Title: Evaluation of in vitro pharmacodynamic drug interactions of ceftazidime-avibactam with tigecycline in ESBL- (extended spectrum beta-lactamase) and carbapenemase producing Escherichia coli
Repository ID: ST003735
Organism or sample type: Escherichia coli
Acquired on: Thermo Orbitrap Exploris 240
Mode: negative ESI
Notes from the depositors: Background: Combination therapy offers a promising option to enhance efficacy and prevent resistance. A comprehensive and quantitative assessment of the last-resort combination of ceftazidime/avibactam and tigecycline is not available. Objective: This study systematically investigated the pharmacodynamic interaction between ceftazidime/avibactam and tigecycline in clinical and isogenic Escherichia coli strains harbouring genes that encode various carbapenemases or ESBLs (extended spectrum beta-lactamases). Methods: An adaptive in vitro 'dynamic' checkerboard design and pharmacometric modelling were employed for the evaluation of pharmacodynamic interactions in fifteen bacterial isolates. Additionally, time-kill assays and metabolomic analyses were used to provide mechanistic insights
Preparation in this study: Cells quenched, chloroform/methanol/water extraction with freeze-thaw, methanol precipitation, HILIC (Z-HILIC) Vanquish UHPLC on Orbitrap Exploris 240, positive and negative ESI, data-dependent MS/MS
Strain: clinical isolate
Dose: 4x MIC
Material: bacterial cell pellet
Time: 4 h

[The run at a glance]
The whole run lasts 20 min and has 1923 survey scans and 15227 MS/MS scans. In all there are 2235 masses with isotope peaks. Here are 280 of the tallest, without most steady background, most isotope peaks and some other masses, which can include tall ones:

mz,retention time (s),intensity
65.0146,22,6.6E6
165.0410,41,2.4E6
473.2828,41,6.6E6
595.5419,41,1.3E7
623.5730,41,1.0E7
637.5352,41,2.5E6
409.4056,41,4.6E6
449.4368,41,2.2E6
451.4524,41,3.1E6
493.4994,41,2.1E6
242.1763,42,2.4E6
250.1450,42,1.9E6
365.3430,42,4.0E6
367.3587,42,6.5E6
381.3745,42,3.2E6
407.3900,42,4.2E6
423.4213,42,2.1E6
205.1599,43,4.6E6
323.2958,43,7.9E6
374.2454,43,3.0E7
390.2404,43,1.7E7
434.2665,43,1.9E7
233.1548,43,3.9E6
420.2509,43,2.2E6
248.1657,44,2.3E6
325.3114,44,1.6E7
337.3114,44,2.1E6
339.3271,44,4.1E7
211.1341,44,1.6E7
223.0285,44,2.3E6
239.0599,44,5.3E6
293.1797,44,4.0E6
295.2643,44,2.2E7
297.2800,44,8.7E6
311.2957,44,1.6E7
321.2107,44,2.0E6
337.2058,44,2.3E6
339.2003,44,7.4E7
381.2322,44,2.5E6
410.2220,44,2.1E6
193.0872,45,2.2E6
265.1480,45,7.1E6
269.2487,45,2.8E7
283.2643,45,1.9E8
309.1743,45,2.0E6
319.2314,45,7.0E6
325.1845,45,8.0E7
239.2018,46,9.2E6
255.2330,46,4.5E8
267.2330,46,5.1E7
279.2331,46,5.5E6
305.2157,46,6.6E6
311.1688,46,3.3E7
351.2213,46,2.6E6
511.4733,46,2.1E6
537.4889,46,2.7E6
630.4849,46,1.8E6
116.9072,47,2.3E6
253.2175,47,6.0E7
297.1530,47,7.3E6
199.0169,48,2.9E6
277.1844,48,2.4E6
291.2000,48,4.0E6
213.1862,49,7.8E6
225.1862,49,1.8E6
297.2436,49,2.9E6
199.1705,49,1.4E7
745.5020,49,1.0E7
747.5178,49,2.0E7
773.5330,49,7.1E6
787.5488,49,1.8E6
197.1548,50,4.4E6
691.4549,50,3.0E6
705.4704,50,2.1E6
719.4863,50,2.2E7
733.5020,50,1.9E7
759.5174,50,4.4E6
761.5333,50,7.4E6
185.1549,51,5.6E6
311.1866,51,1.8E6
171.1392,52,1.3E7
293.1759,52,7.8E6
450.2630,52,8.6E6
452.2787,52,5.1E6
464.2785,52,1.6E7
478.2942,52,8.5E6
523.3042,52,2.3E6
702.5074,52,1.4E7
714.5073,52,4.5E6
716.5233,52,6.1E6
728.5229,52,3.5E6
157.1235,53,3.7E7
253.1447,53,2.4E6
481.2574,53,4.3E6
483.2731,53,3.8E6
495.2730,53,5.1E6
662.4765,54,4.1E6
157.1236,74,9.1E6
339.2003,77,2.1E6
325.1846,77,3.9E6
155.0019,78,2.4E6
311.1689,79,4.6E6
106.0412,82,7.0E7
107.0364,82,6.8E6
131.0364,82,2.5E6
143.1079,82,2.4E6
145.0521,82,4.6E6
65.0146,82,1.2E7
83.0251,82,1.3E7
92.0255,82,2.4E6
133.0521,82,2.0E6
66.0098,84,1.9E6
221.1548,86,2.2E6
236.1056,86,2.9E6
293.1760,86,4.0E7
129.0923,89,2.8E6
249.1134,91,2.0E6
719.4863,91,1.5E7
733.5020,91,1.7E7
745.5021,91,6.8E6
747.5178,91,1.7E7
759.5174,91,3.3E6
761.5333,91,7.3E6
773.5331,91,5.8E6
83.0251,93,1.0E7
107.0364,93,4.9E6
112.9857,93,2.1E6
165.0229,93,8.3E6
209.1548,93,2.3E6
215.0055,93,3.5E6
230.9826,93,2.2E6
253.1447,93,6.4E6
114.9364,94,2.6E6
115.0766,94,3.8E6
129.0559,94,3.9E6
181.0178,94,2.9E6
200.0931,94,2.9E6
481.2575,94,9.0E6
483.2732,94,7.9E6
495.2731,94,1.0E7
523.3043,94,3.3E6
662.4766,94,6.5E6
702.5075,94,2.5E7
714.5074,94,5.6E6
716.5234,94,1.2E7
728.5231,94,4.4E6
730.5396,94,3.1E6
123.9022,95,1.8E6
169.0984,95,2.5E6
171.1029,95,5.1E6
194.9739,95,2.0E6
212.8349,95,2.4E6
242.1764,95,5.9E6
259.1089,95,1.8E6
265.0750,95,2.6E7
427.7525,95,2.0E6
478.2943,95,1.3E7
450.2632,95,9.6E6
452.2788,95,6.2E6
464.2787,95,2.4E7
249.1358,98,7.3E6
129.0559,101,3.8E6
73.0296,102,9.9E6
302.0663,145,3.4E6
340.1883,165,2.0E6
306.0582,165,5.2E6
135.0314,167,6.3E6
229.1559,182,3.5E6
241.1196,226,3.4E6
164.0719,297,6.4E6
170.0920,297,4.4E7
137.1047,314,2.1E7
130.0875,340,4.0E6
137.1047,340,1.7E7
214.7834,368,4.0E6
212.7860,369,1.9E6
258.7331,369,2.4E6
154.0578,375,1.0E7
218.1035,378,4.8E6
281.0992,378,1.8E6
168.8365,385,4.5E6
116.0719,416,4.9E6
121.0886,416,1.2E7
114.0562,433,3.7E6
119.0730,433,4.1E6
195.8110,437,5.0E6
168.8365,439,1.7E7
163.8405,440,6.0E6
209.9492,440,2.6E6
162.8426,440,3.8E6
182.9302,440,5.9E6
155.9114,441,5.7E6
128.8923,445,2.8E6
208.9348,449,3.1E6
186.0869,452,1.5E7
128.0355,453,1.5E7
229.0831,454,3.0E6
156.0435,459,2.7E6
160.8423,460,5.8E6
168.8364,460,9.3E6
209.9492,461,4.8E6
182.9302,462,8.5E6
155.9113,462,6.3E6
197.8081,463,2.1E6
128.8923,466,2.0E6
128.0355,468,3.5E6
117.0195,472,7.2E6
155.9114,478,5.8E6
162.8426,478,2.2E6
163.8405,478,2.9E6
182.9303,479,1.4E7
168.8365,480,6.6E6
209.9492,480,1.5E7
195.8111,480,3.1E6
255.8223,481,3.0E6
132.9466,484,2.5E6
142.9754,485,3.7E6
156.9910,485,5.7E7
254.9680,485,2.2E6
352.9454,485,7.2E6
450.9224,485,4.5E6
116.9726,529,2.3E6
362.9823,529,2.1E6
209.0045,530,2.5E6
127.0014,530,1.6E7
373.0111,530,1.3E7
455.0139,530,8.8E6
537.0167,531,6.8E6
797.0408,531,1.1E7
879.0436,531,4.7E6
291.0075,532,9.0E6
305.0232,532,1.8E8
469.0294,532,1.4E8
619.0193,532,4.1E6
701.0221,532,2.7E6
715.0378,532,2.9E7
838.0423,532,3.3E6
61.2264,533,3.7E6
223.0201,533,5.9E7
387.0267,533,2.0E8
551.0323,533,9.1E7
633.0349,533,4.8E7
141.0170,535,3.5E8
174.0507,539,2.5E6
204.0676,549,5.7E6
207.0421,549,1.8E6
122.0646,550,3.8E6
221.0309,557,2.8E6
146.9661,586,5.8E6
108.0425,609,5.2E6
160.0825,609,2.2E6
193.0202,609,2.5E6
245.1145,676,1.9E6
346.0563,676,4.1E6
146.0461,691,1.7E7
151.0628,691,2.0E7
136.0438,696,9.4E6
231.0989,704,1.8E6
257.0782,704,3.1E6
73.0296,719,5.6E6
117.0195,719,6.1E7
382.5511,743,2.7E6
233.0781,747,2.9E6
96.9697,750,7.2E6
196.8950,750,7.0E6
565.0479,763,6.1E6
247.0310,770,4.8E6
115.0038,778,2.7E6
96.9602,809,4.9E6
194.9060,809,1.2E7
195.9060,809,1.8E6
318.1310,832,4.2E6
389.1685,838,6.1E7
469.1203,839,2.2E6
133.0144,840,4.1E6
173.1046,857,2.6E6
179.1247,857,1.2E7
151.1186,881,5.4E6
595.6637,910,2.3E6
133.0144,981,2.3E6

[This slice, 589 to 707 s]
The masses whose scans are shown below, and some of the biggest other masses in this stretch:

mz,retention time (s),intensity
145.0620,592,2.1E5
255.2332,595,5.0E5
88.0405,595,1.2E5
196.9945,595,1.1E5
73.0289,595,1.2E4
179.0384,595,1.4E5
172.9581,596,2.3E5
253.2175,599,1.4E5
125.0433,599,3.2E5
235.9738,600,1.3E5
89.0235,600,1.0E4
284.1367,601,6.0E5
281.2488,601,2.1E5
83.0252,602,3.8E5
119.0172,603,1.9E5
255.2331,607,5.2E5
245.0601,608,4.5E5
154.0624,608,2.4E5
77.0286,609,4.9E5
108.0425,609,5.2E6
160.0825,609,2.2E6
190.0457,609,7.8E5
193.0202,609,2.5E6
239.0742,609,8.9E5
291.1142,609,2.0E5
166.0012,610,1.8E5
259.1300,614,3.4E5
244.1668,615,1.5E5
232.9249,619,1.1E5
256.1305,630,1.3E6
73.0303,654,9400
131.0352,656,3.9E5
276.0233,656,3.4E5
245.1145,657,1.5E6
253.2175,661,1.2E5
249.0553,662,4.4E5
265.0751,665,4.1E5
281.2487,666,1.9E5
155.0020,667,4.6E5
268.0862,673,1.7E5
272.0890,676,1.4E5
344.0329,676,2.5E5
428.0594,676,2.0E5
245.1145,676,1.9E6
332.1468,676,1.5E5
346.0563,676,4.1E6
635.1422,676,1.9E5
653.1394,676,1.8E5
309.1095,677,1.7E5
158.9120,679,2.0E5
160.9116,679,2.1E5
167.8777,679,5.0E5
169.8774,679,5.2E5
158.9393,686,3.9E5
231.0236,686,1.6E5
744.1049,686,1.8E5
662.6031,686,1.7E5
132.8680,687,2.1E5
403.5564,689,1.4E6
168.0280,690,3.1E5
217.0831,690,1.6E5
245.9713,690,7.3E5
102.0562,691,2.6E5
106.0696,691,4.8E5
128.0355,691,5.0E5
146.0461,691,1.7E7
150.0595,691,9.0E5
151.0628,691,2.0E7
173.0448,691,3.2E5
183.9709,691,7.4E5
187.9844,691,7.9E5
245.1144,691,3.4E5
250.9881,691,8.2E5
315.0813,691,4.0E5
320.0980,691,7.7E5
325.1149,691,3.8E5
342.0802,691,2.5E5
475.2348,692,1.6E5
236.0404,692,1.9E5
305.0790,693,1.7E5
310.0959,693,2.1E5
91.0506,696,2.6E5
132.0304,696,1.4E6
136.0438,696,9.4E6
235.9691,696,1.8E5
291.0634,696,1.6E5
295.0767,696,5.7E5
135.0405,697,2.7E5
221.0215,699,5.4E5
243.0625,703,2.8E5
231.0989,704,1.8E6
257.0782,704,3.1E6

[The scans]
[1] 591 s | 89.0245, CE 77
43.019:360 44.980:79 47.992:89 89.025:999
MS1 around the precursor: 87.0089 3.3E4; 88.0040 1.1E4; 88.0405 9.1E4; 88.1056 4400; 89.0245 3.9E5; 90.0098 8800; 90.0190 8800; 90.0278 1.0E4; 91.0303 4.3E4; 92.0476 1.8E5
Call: Ion formula C3H5O3-; adduct and structure open.
Peak formulas, by exact mass: 89.025: C3H5O3- precursor | 43.019: C2H3O- (loss of CH2O2)

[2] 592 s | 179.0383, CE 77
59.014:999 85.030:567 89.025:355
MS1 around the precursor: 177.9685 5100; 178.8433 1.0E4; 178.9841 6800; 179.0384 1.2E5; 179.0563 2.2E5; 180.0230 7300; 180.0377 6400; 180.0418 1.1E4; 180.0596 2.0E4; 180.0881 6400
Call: C6H11O4S-; most likely C6H12O4S as [M-H]-. No structure assigned.
Peak formulas, by exact mass: 89.025: C3H5O3- (loss of C3H6OS) | 85.030: C4H5O2- (loss of C2H6O2S) | 59.014: C2H3O2-
Candidates for C6H12O4S [M-H]-, with the chance of each: CC(O)(C=S)C(O)C(O)CO 15% | 5-(2-sulfanylethyl)oxolane-2,3,4-triol, OC1OC(CCS)C(O)C1O 7% | other 78%

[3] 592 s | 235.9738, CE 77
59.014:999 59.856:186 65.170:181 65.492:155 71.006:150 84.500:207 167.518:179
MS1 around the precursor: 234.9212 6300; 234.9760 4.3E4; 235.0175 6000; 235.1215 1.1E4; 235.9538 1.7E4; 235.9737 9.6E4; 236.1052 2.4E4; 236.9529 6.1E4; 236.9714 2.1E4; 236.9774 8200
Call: Likely inorganic or metal-containing ion. This scan alone may not settle the call.

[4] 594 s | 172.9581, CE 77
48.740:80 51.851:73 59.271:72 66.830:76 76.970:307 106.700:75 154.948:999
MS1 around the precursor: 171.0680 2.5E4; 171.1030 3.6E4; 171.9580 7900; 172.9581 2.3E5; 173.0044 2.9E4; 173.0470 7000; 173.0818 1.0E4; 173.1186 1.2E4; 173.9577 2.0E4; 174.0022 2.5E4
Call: Ion formula C2H5O5S2-; adduct and structure open. This scan alone may not settle the call.
Peak formulas, by exact mass: 154.948: C2H3O4S2- (loss of H2O) | 76.970: CHO2S- (loss of CH4O3S)

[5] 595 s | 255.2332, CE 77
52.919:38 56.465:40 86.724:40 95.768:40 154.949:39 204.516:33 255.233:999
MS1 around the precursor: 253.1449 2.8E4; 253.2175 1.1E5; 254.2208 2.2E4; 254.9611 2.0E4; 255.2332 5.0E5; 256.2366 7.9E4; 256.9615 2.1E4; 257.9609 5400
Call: Ion formula C16H31O2-; adduct and structure open. This scan alone may not settle the call.

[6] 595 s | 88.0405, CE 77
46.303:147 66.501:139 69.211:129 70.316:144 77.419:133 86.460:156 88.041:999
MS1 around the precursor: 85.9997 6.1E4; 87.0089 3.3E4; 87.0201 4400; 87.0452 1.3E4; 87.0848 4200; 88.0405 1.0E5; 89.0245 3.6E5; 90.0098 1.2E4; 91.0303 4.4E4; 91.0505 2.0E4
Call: Ion formula C3H6NO2-; adduct and structure open. This scan alone may not settle the call.

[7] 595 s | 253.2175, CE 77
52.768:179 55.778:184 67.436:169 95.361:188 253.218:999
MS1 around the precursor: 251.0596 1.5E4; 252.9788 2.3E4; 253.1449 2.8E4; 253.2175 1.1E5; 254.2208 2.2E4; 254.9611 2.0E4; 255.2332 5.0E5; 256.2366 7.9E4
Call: Ion formula C16H29O2-; adduct and structure open. This scan alone may not settle the call.

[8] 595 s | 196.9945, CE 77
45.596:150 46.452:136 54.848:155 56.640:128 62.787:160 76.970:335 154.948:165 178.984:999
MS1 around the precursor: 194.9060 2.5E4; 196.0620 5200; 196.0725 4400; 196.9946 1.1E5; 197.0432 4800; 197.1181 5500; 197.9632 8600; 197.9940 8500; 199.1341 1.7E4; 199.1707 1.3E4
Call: Likely inorganic or metal-containing ion. This scan alone may not settle the call.

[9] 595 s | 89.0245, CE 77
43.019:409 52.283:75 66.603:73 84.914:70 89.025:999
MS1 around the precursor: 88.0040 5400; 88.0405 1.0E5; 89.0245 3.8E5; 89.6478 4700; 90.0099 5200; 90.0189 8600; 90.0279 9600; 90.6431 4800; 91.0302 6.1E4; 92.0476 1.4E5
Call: Ion formula C3H5O3-; adduct and structure open. This scan alone may not settle the call.
Peak formulas, by exact mass: 89.025: C3H5O3- precursor | 43.019: C2H3O- (loss of CH2O2)

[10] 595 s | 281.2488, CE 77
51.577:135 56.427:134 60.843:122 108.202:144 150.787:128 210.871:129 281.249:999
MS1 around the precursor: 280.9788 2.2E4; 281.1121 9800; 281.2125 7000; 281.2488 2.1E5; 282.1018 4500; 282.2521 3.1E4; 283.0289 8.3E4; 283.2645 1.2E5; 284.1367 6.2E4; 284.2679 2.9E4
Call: Ion formula C18H33O2-; adduct and structure open. This scan alone may not settle the call.

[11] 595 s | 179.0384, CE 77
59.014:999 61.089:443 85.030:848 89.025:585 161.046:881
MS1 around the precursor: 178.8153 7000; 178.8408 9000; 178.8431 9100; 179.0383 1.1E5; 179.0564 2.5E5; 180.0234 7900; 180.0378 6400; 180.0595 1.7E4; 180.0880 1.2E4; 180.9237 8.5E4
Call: C6H11O4S-; most likely C6H12O4S as [M-H]-. No structure assigned. This scan alone may not settle the call. The spectrum may be mixed.
Peak formulas, by exact mass: 89.025: C3H5O3- (loss of C3H6OS) | 85.030: C4H5O2- (loss of C2H6O2S) | 59.014: C2H3O2-
Candidates for C6H12O4S [M-H]-, with the chance of each: CC(O)(C=S)C(O)C(O)CO 12% | 3,4,5,6-tetrahydroxyhexane-2-thione, CC(=S)C(O)C(O)C(O)CO 5% | 5-(2-sulfanylethyl)oxolane-2,3,4-triol, OC1OC(CCS)C(O)C1O 3% | other 80%

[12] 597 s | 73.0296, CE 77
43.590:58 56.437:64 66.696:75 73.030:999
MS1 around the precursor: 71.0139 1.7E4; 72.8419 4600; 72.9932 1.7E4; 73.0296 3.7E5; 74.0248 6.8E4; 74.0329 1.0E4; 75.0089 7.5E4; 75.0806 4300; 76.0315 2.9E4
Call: Ion formula C3H5O2-; adduct and structure open. This scan alone may not settle the call.

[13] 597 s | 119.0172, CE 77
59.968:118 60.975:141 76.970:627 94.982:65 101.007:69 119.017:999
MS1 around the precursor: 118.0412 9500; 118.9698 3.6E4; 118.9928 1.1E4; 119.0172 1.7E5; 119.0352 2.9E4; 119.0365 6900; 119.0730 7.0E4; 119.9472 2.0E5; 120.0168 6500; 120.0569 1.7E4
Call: Tentative composition C4H7O2S-. Likely class: Sulfonyls.
Peak formulas, by exact mass: 119.017: C4H7O2S- precursor | 101.007: C4H5OS- (loss of H2O) | 76.970: CHO2S- (loss of C3H6) | 60.975: CHOS- (loss of C3H6O)

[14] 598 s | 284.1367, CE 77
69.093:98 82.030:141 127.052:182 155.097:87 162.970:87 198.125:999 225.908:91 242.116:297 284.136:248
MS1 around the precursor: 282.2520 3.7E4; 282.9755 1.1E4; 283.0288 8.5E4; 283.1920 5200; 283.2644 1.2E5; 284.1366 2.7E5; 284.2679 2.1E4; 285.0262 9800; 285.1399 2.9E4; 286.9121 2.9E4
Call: C11H18N5O4-; most likely C11H19N5O4 as [M-H]-. No structure assigned.
Peak formulas, by exact mass: 284.136: C11H18N5O4- precursor | 198.125: C9H16N3O2- (loss of C2H2N2O2) | 127.052: C5H7N2O2- | 82.030: C4H4NO-
Candidates for C11H19N5O4 [M-H]-, with the chance of each: NC(N)=NCCCC(NC(=O)C1CCC(=O)N1)C(=O)O 49% | cyclo(L-arginyl-glutamyl), N=C(N)NCCCC1NC(=O)C(CCC(=O)O)NC1=O 16% | other 35%

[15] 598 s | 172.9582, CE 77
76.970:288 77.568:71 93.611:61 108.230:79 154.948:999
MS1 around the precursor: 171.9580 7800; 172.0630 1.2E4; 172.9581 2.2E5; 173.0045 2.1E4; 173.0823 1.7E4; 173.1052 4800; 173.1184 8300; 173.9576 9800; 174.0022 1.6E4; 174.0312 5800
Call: Ion formula C2H5O5S2-; adduct and structure open. This scan alone may not settle the call.
Peak formulas, by exact mass: 154.948: C2H3O4S2- (loss of H2O) | 76.970: CHO2S- (loss of CH4O3S)

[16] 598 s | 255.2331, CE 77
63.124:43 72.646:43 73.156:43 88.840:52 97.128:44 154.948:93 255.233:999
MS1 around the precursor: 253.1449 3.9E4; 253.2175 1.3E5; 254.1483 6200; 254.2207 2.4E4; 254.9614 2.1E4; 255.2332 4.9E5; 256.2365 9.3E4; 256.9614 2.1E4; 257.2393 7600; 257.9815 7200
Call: Ion formula C16H31O2-; adduct and structure open. This scan alone may not settle the call.

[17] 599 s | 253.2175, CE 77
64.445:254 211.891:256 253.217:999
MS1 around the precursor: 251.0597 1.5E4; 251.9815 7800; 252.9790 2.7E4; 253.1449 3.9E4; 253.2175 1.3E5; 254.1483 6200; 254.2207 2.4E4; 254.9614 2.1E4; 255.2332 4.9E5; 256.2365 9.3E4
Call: Ion formula C16H29O2-; adduct and structure open. This scan alone may not settle the call.

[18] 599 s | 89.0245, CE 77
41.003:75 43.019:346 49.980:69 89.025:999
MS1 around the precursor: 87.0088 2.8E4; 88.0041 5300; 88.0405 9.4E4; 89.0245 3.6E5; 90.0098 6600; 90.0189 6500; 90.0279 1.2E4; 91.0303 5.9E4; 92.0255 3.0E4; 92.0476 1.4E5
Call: Ion formula C3H5O3-; adduct and structure open.
Peak formulas, by exact mass: 89.025: C3H5O3- precursor | 43.019: C2H3O- (loss of CH2O2) | 41.003: C2HO- (loss of CH4O2)

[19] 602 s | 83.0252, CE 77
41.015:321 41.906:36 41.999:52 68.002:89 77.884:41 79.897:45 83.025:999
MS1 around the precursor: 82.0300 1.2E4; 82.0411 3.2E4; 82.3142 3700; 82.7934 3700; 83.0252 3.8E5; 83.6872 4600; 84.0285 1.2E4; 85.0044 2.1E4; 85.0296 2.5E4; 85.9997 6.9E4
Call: C3H3N2O-; most likely C3H4N2O as [M-H]-. No structure assigned.
Peak formulas, by exact mass: 83.025: C3H3N2O- precursor | 68.002: C2N2O-• | 41.999: CNO- (loss of C2H3N)
Candidates for C3H4N2O [M-H]-, with the chance of each: N-cyanoacetamide, CC(=O)NC#N 36% | other 64%

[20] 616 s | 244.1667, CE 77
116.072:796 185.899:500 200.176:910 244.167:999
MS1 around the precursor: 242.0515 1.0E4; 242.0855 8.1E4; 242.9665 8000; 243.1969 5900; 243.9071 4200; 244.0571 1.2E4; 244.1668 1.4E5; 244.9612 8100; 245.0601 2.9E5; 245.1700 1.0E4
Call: [M-H]- of C11H23N3O3; a weak lead is Lysylvaline, CC(C)C(NC(=O)C(N)CCCCN)C(=O)O or something close to it. Likely class: Carboxylic acids and derivatives.
Peak formulas, by exact mass: 244.167: C11H22N3O3- precursor | 200.176: C10H22N3O- (loss of CO2) | 116.072: C5H10NO2-

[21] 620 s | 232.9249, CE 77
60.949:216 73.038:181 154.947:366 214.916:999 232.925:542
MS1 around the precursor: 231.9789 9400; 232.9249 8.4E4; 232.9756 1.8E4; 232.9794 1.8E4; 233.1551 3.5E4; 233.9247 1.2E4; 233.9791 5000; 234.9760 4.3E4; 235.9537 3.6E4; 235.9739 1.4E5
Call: Likely inorganic or metal-containing ion.

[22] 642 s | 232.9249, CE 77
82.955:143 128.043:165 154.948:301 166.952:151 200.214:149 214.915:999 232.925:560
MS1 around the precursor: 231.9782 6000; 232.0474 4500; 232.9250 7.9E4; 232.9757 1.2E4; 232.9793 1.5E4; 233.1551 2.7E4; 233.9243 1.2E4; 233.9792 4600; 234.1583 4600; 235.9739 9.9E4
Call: Likely inorganic or metal-containing ion.

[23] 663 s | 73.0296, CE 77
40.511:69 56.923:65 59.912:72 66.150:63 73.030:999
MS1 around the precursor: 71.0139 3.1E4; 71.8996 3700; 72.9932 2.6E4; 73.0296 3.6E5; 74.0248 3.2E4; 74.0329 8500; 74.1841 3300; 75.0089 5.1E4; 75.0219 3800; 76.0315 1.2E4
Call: Tentative composition C3H5O2-. This scan alone may not settle the call.

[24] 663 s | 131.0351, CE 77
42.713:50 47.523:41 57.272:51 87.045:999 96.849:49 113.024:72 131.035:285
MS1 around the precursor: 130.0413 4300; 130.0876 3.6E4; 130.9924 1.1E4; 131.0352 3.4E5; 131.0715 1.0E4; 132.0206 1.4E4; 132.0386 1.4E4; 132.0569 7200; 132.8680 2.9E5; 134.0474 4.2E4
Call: Ion formula C5H7O4-; adduct and structure open.
Peak formulas, by exact mass: 131.035: C5H7O4- precursor | 113.024: C5H5O3- (loss of H2O) | 87.045: C4H7O2- (loss of CO2)

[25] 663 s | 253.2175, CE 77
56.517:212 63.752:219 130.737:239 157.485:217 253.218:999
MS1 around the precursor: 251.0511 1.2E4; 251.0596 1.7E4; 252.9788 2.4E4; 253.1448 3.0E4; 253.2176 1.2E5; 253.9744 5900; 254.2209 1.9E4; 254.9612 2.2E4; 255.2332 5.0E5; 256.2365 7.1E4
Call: Ion formula C16H29O2-; adduct and structure open. This scan alone may not settle the call.

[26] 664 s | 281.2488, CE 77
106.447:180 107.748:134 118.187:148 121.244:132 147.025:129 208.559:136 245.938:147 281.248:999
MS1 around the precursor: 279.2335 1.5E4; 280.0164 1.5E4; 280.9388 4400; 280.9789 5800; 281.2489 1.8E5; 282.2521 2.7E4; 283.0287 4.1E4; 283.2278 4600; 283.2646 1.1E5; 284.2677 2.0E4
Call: Ion formula C18H33O2-; adduct and structure open. This scan alone may not settle the call.

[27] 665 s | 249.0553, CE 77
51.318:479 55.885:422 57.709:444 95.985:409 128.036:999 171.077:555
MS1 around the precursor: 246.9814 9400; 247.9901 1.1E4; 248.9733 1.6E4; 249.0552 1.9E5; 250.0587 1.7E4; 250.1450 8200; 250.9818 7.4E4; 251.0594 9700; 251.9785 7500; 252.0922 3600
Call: Tentatively gamma-Glutamylcysteine, NC(CCC(=O)NC(CS)C(=O)O)C(=O)O (C8H14N2O5S, [M-H]-). Likely class: Carboxylic acids and derivatives.
Peak formulas, by exact mass: 171.077: C7H11N2O3- (loss of CH2O2S) | 128.036: C5H6NO3- | 95.985: C4O3-•
Candidates for C8H14N2O5S [M-H]-, with the chance of each: gamma-Glutamylcysteine, NC(CCC(=O)NC(CS)C(=O)O)C(=O)O 68% | glutamylcysteine, NC(CCC(=O)O)C(=O)NC(CS)C(=O)O 3% | other 29%

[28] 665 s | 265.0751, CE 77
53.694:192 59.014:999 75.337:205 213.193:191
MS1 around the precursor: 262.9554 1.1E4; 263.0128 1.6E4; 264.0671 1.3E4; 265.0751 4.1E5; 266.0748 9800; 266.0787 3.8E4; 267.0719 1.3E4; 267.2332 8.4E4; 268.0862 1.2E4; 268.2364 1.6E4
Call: Ion formula C10H17O6S-; adduct and structure open. This scan alone may not settle the call.
Peak formulas, by exact mass: 59.014: C2H3O2-

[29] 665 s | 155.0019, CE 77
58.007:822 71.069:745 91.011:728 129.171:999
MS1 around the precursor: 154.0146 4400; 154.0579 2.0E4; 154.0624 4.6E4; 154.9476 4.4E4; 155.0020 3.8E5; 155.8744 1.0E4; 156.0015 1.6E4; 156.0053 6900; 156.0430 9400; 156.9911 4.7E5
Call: Tentative composition C3H7O5S-. This scan alone may not settle the call.

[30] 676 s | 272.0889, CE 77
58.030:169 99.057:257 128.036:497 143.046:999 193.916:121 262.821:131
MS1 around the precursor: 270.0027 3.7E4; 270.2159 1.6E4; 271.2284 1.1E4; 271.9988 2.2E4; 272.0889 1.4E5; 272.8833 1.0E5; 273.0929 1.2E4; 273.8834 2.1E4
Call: Ion formula C10H14N3O6-; adduct and structure open.
Peak formulas, by exact mass: 143.046: C5H7N2O3- | 128.036: C5H6NO3- | 99.057: C4H7N2O- | 58.030: C2H4NO-

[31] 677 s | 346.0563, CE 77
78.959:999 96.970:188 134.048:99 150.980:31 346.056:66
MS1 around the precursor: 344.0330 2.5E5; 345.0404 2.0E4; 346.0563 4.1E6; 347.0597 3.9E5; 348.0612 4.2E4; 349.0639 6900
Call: Putatively adenosine 5'-monophosphate (C10H14N5O7P, [M-H]-): C1(COP(=O)(O)O)OC(n2cnc3c(N)ncnc32)C(O)C1O Alternative with the same formula: 3'-AMP (Nc1ncnc2c1ncn2C1OC(CO)C(OP(=O)(O)O)C1O).
Peak formulas, by exact mass: 346.056: C10H13N5O7P- precursor | 150.980: C3H4O5P- | 134.048: C5H4N5- | 96.970: H2O4P- | 78.959: O3P-

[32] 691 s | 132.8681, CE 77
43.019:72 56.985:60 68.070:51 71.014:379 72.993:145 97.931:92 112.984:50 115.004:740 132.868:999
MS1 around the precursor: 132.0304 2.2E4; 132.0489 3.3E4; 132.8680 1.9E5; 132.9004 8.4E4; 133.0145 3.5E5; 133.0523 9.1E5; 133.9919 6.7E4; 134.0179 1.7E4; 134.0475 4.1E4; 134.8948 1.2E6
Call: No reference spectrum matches. No formula scored well. The spectrum may be mixed.

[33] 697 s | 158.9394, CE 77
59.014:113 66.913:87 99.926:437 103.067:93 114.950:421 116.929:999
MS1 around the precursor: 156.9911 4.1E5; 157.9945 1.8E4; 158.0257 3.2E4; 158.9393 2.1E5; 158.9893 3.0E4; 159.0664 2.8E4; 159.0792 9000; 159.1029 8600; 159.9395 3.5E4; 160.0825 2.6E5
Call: Likely inorganic or metal-containing ion.

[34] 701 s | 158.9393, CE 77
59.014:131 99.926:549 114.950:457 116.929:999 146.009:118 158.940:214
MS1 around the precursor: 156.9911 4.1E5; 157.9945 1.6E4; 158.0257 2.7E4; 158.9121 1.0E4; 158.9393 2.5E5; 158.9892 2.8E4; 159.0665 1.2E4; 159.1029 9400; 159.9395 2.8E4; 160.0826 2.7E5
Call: Likely inorganic or metal-containing ion.

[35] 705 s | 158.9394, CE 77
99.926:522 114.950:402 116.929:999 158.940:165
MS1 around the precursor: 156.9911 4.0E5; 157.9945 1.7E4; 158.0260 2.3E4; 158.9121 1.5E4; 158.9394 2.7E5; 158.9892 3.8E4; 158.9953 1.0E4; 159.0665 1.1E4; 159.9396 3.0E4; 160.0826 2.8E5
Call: Likely metal adduct ion.

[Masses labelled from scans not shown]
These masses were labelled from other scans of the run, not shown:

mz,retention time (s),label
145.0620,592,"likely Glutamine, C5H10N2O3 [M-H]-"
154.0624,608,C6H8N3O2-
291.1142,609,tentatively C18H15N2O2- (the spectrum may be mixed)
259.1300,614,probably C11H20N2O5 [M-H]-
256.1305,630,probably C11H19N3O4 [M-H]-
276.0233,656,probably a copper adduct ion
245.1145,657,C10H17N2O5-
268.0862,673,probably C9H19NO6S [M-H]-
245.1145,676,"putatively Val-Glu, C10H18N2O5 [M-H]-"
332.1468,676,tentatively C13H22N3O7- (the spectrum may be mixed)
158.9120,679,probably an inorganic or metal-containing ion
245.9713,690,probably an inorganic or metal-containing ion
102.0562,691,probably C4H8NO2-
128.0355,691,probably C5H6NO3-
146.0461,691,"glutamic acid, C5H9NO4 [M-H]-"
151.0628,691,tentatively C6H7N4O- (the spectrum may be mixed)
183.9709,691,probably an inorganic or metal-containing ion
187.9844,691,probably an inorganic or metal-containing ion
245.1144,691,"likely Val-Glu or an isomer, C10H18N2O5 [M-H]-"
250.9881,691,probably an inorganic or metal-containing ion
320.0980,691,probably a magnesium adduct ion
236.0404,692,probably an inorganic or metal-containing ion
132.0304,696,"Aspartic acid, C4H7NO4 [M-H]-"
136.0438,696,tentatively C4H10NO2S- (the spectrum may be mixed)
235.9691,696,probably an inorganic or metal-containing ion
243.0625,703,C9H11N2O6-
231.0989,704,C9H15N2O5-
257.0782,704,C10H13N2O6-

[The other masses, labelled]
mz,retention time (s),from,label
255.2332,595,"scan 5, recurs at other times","probably C16H31O2- (perhaps background, or a peak's tail)"
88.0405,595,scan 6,probably C3H6NO2-
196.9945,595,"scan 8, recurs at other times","probably an inorganic or metal-containing ion (perhaps background, or a peak's tail)"
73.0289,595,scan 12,probably C3H5O2-
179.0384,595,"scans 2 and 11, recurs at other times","probably C6H12O4S [M-H]- (perhaps background, or a peak's tail)"
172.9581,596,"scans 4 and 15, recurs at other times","probably C2H5O5S2- (perhaps background, or a peak's tail)"
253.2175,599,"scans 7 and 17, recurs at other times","probably C16H29O2- (perhaps background, or a peak's tail)"
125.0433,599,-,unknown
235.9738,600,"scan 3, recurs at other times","probably an inorganic or metal-containing ion (perhaps background, or a peak's tail)"
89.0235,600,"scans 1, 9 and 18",C3H5O3-
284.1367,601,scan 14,probably C11H19N5O4 [M-H]-
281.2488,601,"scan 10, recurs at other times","probably C18H33O2- (perhaps background, or a peak's tail)"
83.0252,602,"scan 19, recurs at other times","probably C3H4N2O [M-H]- (perhaps background, or a peak's tail)"
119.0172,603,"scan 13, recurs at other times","tentatively C4H7O2S- (perhaps background, or a peak's tail)"
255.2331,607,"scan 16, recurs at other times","probably C16H31O2- (perhaps background, or a peak's tail)"
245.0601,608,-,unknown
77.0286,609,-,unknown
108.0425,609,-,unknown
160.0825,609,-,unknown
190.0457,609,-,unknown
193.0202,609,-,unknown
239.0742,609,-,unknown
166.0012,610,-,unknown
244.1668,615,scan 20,"tentatively Lysylvaline or an isomer, C11H23N3O3 [M-H]-"
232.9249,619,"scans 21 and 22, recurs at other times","probably an inorganic or metal-containing ion (perhaps background, or a peak's tail)"
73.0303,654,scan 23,tentatively C3H5O2-
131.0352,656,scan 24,C5H7O4-
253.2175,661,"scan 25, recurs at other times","probably C16H29O2- (perhaps background, or a peak's tail)"
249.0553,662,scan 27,"tentatively gamma-Glutamylcysteine, C8H14N2O5S [M-H]-"
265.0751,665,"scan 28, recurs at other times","probably C10H17O6S- (perhaps background, or a peak's tail)"
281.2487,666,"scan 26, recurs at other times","probably C18H33O2- (perhaps background, or a peak's tail)"
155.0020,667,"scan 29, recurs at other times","tentatively C3H7O5S- (perhaps background, or a peak's tail)"
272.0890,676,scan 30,C10H14N3O6-
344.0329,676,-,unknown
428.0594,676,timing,probably [M-H+CH3COONa]- of the molecule that gives 346.0563 (putatively adenosine 5'-monophosphate or an isomer)
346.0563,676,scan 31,"putatively adenosine 5'-monophosphate or an isomer, C10H14N5O7P [M-H]-"
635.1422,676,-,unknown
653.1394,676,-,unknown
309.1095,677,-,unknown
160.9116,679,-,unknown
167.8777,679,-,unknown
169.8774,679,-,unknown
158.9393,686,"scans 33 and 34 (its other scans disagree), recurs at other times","probably an inorganic or metal-containing ion (perhaps background, or a peak's tail)"
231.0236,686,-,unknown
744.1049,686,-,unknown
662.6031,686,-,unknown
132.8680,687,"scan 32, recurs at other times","unknown (perhaps background, or a peak's tail)"
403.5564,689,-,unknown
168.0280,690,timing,probably [M+Na-2H]- of the molecule that gives 146.0461 (glutamic acid)
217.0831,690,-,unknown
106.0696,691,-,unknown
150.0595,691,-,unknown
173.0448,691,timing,probably [M+Na-2H]- of the molecule that gives 151.0628 (tentatively C6H8N4O)
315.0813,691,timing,probably [2M+Na-2H]- of the molecule that gives 146.0461 (glutamic acid)
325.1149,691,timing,probably [2M+Na-2H]- of the molecule that gives 151.0628 (tentatively C6H8N4O)
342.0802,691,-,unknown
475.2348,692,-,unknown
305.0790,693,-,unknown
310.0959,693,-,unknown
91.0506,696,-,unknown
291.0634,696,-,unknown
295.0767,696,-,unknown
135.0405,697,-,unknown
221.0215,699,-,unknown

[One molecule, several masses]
- At 676 s, 2 masses probably come from one molecule, putatively adenosine 5'-monophosphate or an isomer (C10H14N5O7P): 346.0563 [M-H]- and 428.0594 [M-H+CH3COONa]-.
- At 691 s, 3 masses probably come from one molecule, glutamic acid (C5H9NO4): 146.0461 [M-H]-, 168.0280 [M+Na-2H]- and 315.0813 [2M+Na-2H]-.
- At 691 s, 3 masses probably come from one molecule, C6H8N4O: 151.0628 [M-H]-, 173.0448 [M+Na-2H]- and 325.1149 [2M+Na-2H]-.